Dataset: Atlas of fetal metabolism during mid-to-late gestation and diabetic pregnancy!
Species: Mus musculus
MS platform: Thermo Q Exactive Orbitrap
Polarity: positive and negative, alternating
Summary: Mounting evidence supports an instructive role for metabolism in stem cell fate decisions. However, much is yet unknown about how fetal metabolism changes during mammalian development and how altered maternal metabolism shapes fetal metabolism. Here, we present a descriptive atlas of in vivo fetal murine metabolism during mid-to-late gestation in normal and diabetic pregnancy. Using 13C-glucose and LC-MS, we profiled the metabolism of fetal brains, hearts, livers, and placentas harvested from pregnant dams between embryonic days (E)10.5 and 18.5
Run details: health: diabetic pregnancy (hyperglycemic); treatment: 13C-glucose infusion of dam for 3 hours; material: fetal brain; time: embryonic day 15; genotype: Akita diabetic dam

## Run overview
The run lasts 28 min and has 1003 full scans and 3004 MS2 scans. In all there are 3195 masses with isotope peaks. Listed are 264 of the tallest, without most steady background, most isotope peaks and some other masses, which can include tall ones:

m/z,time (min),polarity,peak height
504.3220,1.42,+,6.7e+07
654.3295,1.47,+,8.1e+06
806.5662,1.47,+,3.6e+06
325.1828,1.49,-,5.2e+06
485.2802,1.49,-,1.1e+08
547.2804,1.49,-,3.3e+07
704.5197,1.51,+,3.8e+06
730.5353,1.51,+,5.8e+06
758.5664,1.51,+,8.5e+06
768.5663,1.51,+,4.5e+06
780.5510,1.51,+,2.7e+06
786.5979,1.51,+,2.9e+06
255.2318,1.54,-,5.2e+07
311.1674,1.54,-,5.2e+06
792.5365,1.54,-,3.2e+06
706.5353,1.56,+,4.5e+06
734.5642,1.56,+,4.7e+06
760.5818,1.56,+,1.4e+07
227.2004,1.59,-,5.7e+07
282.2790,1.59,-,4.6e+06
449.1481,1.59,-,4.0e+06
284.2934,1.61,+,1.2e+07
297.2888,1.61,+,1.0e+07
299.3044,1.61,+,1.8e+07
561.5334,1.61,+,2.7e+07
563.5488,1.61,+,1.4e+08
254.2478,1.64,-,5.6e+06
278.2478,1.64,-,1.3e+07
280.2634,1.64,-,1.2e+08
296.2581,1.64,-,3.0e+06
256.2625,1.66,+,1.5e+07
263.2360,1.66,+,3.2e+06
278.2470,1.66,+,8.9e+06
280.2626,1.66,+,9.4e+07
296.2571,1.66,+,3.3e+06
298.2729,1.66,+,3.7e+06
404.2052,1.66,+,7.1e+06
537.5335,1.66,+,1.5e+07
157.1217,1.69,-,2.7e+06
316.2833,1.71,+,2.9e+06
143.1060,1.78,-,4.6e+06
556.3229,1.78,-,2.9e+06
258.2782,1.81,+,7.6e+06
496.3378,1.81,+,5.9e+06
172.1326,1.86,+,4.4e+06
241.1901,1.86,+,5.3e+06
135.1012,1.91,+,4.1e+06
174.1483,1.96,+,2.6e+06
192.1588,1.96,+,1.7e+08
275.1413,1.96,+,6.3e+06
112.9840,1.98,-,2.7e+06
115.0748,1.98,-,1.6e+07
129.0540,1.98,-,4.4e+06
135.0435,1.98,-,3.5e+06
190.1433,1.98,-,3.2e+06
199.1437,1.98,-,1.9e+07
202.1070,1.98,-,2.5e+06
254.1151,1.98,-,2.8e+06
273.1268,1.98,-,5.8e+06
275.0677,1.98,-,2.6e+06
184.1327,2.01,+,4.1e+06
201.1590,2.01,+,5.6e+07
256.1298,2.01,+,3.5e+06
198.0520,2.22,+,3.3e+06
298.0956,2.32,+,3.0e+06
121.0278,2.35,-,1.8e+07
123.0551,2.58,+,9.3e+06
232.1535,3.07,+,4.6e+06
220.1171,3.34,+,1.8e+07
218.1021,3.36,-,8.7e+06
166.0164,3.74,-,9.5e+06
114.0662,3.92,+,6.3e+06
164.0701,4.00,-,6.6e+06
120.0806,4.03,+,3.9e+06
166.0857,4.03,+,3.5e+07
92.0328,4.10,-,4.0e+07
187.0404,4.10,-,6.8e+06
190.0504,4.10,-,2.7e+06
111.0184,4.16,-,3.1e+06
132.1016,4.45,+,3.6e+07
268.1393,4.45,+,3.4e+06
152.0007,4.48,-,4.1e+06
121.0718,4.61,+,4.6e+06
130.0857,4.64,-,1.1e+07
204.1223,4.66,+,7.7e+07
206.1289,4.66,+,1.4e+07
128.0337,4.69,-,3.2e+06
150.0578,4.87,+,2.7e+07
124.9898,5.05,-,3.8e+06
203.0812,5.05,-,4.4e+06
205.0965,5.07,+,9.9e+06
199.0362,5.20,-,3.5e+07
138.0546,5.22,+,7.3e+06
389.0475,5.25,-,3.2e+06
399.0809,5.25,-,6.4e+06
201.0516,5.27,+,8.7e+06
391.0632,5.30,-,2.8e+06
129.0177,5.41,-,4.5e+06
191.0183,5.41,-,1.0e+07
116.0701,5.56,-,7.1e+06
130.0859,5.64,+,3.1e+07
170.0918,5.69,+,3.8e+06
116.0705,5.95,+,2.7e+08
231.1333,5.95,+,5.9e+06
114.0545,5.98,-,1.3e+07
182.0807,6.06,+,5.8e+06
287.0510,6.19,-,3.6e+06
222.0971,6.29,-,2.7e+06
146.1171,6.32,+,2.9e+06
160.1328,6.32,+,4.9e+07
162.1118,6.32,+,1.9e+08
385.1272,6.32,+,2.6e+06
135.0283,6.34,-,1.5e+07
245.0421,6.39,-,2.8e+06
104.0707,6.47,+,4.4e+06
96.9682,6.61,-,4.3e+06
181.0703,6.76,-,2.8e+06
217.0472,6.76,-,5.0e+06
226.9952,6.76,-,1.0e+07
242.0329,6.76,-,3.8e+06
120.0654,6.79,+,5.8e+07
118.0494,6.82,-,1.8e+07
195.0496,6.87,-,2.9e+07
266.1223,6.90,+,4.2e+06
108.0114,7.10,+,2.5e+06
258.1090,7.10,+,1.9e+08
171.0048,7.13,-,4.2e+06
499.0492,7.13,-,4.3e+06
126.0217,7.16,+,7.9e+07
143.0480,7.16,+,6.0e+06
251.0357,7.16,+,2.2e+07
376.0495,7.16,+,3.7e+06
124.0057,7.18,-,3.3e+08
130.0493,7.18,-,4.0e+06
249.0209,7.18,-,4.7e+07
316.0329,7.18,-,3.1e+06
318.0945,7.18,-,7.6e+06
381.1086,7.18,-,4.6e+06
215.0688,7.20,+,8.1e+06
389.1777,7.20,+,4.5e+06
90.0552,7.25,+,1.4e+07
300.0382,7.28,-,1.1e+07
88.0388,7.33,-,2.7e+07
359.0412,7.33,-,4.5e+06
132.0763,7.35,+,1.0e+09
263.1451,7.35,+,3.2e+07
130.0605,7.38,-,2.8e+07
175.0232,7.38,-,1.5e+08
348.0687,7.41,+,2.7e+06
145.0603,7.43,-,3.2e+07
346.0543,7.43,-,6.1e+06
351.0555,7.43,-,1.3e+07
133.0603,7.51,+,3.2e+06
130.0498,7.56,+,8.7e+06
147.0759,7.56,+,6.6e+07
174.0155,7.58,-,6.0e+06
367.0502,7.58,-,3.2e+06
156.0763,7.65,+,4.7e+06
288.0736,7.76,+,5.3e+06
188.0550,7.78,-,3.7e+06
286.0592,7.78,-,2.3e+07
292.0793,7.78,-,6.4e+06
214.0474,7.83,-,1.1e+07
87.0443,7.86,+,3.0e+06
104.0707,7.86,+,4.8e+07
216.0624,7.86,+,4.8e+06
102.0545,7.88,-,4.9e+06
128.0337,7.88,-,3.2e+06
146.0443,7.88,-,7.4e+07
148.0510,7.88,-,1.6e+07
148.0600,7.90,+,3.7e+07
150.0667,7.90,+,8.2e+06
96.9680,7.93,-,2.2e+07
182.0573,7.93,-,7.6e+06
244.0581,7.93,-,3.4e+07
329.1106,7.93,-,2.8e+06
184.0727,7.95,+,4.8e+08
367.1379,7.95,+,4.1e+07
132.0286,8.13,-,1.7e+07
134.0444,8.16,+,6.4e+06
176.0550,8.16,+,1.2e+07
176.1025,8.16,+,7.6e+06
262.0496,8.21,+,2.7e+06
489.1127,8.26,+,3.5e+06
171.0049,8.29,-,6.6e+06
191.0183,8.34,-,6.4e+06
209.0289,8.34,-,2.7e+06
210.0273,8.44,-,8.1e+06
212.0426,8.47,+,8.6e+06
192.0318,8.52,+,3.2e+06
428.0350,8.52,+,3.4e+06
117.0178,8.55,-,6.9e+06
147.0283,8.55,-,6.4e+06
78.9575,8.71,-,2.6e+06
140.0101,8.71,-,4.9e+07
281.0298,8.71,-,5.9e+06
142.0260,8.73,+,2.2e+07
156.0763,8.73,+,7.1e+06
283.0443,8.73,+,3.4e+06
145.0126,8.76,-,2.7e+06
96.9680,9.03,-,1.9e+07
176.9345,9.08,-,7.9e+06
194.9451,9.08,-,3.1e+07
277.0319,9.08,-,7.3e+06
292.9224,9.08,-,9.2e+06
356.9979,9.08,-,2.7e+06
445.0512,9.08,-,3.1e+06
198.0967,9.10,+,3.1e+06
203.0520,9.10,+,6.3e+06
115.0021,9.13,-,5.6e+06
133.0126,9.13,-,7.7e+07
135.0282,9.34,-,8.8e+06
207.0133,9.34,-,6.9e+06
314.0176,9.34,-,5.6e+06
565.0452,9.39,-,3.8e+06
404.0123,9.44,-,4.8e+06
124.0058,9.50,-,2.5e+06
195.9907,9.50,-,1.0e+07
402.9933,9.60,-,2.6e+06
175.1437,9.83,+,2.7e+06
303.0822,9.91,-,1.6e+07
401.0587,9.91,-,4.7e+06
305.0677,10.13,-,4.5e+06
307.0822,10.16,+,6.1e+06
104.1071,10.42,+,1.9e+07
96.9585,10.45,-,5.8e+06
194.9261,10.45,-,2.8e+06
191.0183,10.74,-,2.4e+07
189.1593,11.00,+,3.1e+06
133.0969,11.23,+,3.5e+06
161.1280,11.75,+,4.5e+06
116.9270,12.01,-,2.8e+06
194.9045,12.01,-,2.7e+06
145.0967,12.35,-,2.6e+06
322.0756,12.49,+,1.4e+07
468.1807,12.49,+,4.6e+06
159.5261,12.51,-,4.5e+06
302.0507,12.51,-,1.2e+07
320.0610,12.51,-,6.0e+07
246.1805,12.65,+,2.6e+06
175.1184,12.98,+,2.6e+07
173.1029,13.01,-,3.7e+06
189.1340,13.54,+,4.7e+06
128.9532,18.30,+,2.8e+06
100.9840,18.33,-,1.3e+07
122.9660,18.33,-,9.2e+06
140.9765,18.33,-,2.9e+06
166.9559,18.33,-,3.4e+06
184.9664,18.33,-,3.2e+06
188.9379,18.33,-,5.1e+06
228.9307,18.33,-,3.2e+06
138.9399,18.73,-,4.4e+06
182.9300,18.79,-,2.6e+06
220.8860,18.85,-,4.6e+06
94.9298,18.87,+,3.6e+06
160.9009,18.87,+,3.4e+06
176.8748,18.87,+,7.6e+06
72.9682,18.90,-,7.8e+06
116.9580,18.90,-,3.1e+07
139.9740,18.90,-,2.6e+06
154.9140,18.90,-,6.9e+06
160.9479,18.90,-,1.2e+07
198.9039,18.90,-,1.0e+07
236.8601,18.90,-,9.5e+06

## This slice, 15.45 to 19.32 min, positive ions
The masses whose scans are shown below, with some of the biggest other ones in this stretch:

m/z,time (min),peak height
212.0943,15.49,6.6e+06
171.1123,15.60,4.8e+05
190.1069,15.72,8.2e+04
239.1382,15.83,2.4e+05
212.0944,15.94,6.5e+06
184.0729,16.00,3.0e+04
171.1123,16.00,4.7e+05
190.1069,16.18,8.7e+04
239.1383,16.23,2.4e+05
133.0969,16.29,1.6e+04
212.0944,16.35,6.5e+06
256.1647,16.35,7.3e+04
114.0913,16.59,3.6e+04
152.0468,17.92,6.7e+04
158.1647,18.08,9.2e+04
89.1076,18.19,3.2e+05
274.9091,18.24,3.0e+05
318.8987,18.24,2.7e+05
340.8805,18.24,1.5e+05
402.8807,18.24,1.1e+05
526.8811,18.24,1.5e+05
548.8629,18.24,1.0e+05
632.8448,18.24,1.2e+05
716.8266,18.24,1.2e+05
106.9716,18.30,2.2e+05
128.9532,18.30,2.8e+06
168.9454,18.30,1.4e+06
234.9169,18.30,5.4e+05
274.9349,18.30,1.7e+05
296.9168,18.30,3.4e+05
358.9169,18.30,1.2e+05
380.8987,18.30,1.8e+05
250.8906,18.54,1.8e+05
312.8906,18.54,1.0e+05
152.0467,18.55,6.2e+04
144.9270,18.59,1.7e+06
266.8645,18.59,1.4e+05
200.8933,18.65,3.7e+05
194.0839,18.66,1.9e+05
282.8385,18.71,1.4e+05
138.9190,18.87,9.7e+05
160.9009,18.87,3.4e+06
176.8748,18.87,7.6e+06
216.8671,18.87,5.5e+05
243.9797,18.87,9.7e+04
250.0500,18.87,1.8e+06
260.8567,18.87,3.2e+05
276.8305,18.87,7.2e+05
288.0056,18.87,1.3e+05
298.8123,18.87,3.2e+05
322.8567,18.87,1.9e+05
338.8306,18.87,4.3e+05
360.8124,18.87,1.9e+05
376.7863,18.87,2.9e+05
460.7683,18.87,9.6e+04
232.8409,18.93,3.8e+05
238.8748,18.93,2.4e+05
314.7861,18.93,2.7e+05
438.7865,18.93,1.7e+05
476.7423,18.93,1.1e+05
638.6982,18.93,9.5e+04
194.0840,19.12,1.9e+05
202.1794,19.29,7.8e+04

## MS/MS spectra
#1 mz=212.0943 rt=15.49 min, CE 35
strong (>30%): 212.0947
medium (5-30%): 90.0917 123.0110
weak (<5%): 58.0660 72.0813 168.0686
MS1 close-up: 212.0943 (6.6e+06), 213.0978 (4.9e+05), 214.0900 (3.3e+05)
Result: The ion is C7H18NO4S+. (p = 1.00). Class: Organic sulfonic acids and derivatives.
Peak assignments: 58.0660 C3H8N+; 72.0813 C4H10N+; 90.0917 C4H12NO+; 123.0110 C3H7O3S+; 168.0686 C5H14NO3S+; 212.0947 precursor

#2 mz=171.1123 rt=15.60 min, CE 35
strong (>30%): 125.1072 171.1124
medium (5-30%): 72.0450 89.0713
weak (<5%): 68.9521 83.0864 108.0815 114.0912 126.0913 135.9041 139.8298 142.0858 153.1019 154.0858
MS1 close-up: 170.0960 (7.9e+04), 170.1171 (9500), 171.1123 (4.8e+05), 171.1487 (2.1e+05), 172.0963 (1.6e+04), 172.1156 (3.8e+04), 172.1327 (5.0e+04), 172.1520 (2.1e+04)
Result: The ion is C8H15N2O2+. (p = 0.99).
Peak assignments: 72.0450 C3H6NO+; 83.0864 C6H11+; 89.0713 C3H9N2O+; 108.0815 C7H10N+; 114.0912 C6H12NO+; 125.1072 C7H13N2+; 126.0913 C7H12NO+; 142.0858 C7H12NO2+; 154.0858 C8H12NO2+; 171.1124 precursor
Ranked candidates for C8H14N2O2 [M+H]+: 1,5-diazecane-2,6-dione, O=C1CCCCNC(=O)CCN1 0.10; other 0.90

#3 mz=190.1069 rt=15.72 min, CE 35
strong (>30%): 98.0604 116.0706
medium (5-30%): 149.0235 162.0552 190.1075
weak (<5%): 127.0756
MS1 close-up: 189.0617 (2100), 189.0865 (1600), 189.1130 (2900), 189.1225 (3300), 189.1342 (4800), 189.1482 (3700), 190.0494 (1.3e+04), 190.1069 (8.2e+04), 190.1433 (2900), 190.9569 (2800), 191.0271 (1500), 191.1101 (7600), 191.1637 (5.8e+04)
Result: The ion is C8H16NO4+. (p = 1.00).
Peak assignments: 98.0604 C5H8NO+; 116.0706 C5H10NO2+; 190.1075 precursor

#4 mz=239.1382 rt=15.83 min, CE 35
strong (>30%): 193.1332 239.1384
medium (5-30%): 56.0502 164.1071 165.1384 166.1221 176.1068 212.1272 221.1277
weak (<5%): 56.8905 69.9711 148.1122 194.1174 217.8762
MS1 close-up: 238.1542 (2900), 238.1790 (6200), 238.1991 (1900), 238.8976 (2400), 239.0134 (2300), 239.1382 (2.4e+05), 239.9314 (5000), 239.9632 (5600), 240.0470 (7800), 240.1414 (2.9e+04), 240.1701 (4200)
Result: The ion is C12H19N2O3+. (p = 0.98). Class: Carboxylic acids and derivatives.
Peak assignments: 56.0502 C3H6N+; 148.1122 C10H14N+; 164.1071 C10H14NO+; 165.1384 C10H17N2+; 166.1221 C10H16NO+; 176.1068 C11H14NO+; 193.1332 C11H17N2O+; 194.1174 C11H16NO2+; 212.1272 C11H18NO3+; 221.1277 C12H17N2O2+; 239.1384 precursor
Ranked candidates for C12H18N2O3 [M+H]+: O=C(O)C1C2CNCC(C2)C2CCCC(=O)N21 0.04; 2-amino-6-(2-formyl-5-methylpyrrol-1-yl)hexanoic acid, Cc1ccc(C=O)n1CCCCC(N)C(=O)O (in silico) 0.04; O=C(O)C1CC2(CN1)CC1(CCCC1)NC2=O 0.03; other 0.89

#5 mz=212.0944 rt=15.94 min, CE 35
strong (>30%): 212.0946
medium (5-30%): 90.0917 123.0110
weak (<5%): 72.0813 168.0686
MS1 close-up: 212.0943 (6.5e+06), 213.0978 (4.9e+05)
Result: The ion is C7H18NO4S+. (p = 1.00).
Peak assignments: 72.0813 C4H10N+; 90.0917 C4H12NO+; 123.0110 C3H7O3S+; 168.0686 C5H14NO3S+; 212.0946 precursor

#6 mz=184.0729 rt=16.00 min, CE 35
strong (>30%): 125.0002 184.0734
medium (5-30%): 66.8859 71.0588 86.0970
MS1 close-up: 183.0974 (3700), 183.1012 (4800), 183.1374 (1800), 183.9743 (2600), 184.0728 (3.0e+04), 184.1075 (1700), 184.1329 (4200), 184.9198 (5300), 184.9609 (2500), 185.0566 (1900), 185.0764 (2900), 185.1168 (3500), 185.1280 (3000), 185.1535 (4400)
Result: The ion is C5H15NO4P+. (p = 0.99).
Peak assignments: 86.0970 C5H12N+; 125.0002 C2H6O4P+; 184.0734 precursor

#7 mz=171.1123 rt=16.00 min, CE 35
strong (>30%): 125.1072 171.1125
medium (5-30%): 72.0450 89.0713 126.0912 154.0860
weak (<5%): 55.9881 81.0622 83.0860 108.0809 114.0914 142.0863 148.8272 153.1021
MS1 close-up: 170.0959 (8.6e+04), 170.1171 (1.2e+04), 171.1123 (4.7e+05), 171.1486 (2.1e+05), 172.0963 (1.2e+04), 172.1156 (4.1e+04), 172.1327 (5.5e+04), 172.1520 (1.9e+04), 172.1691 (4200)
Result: The ion is C8H15N2O2+. (p = 0.99).
Peak assignments: 72.0450 C3H6NO+; 83.0860 C6H11+; 89.0713 C3H9N2O+; 114.0914 C6H12NO+; 125.1072 C7H13N2+; 126.0912 C7H12NO+; 142.0863 C7H12NO2+; 153.1021 C8H13N2O+; 154.0860 C8H12NO2+; 171.1125 precursor
Ranked candidates for C8H14N2O2 [M+H]+: 1,5-diazecane-2,6-dione, O=C1CCCCNC(=O)CCN1 0.10; other 0.90

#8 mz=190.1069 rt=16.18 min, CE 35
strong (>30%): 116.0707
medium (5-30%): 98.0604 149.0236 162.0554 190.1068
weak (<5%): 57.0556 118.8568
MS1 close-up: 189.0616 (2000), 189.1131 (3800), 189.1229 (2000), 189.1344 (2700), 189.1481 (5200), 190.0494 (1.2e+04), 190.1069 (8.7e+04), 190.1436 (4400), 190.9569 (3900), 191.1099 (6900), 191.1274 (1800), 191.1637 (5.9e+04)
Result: The ion is C8H16NO4+. (p = 1.00). Class: Carboxylic acids and derivatives.
Peak assignments: 98.0604 C5H8NO+; 116.0707 C5H10NO2+; 190.1068 precursor

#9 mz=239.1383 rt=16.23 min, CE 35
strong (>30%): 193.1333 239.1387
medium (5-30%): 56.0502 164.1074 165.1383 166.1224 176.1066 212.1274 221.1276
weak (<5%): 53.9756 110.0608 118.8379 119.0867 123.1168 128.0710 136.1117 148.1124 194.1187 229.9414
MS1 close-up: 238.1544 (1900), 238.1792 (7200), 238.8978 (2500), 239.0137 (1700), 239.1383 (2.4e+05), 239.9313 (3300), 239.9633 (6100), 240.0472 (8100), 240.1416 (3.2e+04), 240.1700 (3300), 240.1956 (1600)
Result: The ion is C12H19N2O3+. (p = 0.98).
Peak assignments: 56.0502 C3H6N+; 148.1124 C10H14N+; 164.1074 C10H14NO+; 165.1383 C10H17N2+; 166.1224 C10H16NO+; 176.1066 C11H14NO+; 193.1333 C11H17N2O+; 212.1274 C11H18NO3+; 221.1276 C12H17N2O2+; 239.1387 precursor
Ranked candidates for C12H18N2O3 [M+H]+: O=C(O)C1C2CNCC(C2)C2CCCC(=O)N21 0.04; 2-amino-6-(2-formyl-5-methylpyrrol-1-yl)hexanoic acid, Cc1ccc(C=O)n1CCCCC(N)C(=O)O (in silico) 0.04; O=C(O)C1CC2(CN1)CC1(CCCC1)NC2=O 0.03; other 0.89

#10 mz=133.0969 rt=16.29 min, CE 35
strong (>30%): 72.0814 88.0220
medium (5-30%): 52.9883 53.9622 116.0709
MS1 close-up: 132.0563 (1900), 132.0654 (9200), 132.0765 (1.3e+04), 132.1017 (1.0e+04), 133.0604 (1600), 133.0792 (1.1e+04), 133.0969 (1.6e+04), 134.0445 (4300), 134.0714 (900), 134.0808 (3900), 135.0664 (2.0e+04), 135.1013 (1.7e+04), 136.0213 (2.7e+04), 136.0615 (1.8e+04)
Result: The ion is C5H13N2O2+. (p = 0.98).
Peak assignments: 72.0814 C4H10N+; 116.0709 C5H10NO2+

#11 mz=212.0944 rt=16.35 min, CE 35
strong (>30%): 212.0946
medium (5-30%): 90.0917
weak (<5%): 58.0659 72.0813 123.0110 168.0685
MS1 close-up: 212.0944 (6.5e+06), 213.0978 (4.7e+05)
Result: The ion is C7H18NO4S+. (p = 1.00). Class: Organic sulfonic acids and derivatives.
Peak assignments: 58.0659 C3H8N+; 72.0813 C4H10N+; 90.0917 C4H12NO+; 123.0110 C3H7O3S+; 168.0685 C5H14NO3S+; 212.0946 precursor

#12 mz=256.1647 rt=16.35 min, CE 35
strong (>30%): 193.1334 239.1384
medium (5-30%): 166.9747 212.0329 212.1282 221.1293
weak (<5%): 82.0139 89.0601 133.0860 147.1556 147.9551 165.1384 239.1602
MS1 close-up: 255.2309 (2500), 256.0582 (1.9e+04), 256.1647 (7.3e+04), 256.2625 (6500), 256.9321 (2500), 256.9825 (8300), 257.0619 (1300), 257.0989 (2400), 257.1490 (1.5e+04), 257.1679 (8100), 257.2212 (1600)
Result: Likely formula C12H18N2O3 ([M+NH4]+, ion C12H22N3O3+). (p = 0.94).
Peak assignments: 165.1384 C10H17N2+; 193.1334 C11H17N2O+; 212.1282 C11H18NO3+; 221.1293 C12H17N2O2+; 239.1384 C12H19N2O3+

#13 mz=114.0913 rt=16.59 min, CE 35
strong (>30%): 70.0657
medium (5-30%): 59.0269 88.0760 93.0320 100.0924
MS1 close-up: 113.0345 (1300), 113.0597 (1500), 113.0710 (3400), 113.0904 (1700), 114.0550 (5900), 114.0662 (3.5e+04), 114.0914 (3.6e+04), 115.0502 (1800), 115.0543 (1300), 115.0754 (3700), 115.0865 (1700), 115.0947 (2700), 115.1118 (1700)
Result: The ion is C6H12NO+. (p = 0.92).
Peak assignments: 70.0657 C4H8N+; 88.0760 C4H10NO+
Ranked candidates for C6H11NO [M+H]+: 2,4,5-trimethyl-2,5-dihydro-1,3-oxazole, CC1=NC(C)OC1C 0.26; other 0.74

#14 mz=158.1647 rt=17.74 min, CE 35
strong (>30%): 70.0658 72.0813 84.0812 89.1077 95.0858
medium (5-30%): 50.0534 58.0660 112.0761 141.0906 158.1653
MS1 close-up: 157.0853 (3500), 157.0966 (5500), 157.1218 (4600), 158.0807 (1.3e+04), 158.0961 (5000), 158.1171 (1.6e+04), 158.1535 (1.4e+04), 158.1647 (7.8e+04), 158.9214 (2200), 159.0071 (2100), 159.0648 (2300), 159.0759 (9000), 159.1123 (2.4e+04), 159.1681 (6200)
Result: Likely formula C8H19N3 ([M+H]+, ion C8H20N3+). (p = 0.90). Class: Organonitrogen compounds.
Peak assignments: 58.0660 C3H8N+; 70.0658 C4H8N+; 72.0813 C4H10N+; 84.0812 C5H10N+; 89.1077 C4H13N2+; 158.1653 precursor
Ranked candidates for C8H19N3 [M+H]+: NCC=CCNCCCCN (in silico) 0.20; other 0.80

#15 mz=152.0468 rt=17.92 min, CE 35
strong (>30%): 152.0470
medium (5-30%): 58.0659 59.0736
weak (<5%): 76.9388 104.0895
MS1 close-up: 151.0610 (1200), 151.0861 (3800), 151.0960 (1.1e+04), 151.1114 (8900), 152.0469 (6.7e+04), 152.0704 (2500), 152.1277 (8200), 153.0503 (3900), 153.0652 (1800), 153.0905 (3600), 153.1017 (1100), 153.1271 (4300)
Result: The ion is C6H11KNO+. This ion alone may not settle the call. (p = 0.90).
Peak assignments: 58.0659 C3H8N+; 152.0470 precursor

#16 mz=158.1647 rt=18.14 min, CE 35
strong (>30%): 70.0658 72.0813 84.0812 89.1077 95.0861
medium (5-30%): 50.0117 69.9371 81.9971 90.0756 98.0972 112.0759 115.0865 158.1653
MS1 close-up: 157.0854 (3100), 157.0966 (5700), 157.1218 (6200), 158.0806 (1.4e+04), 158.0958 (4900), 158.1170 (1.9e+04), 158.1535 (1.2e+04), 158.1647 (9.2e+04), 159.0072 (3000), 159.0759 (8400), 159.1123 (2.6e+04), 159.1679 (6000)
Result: Likely formula C8H19N3 ([M+H]+, ion C8H20N3+). (p = 0.93). Class: Organonitrogen compounds.
Peak assignments: 70.0658 C4H8N+; 72.0813 C4H10N+; 84.0812 C5H10N+; 89.1077 C4H13N2+; 98.0972 C6H12N+; 158.1653 precursor
Ranked candidates for C8H19N3 [M+H]+: NCC=CCNCCCCN (in silico) 0.15; CNCCCNCC=CCN (in silico) 0.03; other 0.82

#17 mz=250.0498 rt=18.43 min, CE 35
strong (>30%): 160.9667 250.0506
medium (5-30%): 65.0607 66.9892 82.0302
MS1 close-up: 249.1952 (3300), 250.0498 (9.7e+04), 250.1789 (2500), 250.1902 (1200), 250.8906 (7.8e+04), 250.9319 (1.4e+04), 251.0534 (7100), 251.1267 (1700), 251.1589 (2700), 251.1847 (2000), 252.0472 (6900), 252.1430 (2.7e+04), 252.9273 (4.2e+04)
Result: The ion is C7H17KNO4S+. This ion alone may not settle the call. (p = 0.96).
Peak assignments: 160.9667 C3H6KO3S+; 250.0506 precursor

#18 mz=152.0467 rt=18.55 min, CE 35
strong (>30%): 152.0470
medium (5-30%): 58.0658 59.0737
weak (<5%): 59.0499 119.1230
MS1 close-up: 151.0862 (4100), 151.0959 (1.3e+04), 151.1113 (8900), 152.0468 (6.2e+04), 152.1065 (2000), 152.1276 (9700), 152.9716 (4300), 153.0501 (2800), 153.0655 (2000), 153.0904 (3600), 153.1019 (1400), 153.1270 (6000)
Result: The ion is C6H11KNO+. This ion alone may not settle the call. (p = 0.92).
Peak assignments: 58.0658 C3H8N+; 59.0499 C3H7O+; 152.0470 precursor

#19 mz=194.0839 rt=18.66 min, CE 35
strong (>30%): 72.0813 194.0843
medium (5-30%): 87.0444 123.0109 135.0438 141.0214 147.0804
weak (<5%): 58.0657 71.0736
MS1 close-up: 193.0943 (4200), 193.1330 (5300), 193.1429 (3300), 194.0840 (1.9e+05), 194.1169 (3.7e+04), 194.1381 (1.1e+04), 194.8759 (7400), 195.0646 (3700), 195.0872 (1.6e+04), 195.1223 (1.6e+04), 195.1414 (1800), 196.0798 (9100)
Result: Ion formula probably C7H16NO3S+. (p = 0.77).
Peak assignments: 58.0657 C3H8N+; 72.0813 C4H10N+; 87.0444 C4H7O2+; 123.0109 C3H7O3S+; 194.0843 precursor

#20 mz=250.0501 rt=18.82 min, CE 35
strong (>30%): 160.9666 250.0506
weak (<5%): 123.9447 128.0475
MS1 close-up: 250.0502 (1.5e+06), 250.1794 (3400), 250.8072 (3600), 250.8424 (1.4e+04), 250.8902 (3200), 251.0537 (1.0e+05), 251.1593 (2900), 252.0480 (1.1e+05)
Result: The ion is C7H17KNO4S+. This ion alone may not settle the call. (p = 0.98).
Peak assignments: 160.9666 C3H6KO3S+; 250.0506 precursor

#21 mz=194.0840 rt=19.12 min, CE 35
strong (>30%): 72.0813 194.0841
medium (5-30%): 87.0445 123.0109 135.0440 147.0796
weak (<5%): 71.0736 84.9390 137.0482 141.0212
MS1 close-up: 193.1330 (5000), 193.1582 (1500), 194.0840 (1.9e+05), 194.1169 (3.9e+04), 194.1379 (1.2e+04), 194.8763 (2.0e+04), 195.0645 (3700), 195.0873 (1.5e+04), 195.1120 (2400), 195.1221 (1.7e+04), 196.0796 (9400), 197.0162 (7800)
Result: Ion formula probably C7H16NO3S+. (p = 0.77).
Peak assignments: 72.0813 C4H10N+; 87.0445 C4H7O2+; 123.0109 C3H7O3S+; 194.0841 precursor

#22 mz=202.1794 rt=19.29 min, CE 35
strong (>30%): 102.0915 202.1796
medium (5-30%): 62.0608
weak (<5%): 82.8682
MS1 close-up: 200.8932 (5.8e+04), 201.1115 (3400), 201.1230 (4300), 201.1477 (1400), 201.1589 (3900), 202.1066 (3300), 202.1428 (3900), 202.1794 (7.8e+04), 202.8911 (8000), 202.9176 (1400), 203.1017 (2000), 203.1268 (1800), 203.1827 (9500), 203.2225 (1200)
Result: The ion is C11H24NO2+. (p = 0.98).
Peak assignments: 62.0608 C2H8NO+; 102.0915 C5H12NO+; 202.1796 precursor
Ranked candidates for C11H23NO2 [M+H]+: 4-Hydroxy-1-(2-hydroxyethyl)-2,2,6,6-tetramethylpiperidine, CC1(C)CC(O)CC(C)(C)N1CCO 0.24; other 0.76

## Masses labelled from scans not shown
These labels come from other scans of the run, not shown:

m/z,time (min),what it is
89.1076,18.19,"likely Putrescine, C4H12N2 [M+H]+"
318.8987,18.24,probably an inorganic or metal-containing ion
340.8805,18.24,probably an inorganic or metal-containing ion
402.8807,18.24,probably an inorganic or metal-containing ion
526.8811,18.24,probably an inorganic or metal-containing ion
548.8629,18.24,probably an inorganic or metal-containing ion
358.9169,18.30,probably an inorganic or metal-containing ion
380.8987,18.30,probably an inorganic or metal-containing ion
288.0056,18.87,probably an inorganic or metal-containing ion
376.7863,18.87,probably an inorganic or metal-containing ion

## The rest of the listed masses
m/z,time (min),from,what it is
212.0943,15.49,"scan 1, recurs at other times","C7H18NO4S+ (perhaps background, or a peak's tail)"
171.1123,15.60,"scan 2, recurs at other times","C8H15N2O2+ (perhaps background, or a peak's tail)"
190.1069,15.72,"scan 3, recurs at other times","C8H16NO4+ (perhaps background, or a peak's tail)"
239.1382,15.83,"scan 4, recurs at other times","C12H19N2O3+ (perhaps background, or a peak's tail)"
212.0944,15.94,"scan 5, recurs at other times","C7H18NO4S+ (perhaps background, or a peak's tail)"
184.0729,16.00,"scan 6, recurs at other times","C5H15NO4P+ (perhaps background, or a peak's tail)"
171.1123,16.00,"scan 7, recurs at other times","C8H15N2O2+ (perhaps background, or a peak's tail)"
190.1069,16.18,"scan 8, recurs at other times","C8H16NO4+ (perhaps background, or a peak's tail)"
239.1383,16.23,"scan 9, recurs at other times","C12H19N2O3+ (perhaps background, or a peak's tail)"
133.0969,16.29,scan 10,C5H13N2O2+
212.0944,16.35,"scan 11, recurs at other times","C7H18NO4S+ (perhaps background, or a peak's tail)"
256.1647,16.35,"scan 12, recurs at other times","probably C12H18N2O3 [M+NH4]+ (perhaps background, or a peak's tail)"
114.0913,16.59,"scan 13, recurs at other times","C6H12NO+ (perhaps background, or a peak's tail)"
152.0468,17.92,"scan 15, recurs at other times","probably C6H11KNO+ (perhaps background, or a peak's tail)"
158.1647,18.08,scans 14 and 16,probably C8H19N3 [M+H]+
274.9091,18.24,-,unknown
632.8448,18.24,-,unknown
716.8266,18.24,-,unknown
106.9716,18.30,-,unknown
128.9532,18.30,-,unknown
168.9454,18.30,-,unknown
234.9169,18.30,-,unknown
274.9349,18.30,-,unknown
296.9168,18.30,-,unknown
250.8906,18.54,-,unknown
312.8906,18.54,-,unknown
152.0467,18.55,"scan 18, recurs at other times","probably C6H11KNO+ (perhaps background, or a peak's tail)"
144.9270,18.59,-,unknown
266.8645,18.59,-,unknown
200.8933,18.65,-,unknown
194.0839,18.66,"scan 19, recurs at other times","tentatively C7H16NO3S+ (perhaps background, or a peak's tail)"
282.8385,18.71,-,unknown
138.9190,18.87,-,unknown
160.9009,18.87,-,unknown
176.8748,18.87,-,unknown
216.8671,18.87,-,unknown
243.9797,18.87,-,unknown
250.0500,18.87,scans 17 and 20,probably C7H17KNO4S+
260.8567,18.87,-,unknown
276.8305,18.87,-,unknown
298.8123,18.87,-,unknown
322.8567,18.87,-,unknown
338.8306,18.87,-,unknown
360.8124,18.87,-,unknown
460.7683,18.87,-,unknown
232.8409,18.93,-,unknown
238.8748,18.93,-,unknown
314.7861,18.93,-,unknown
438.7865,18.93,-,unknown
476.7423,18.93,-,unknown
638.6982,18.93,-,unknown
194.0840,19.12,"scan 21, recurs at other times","tentatively C7H16NO3S+ (perhaps background, or a peak's tail)"
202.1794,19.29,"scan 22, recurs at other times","C11H24NO2+ (perhaps background, or a peak's tail)"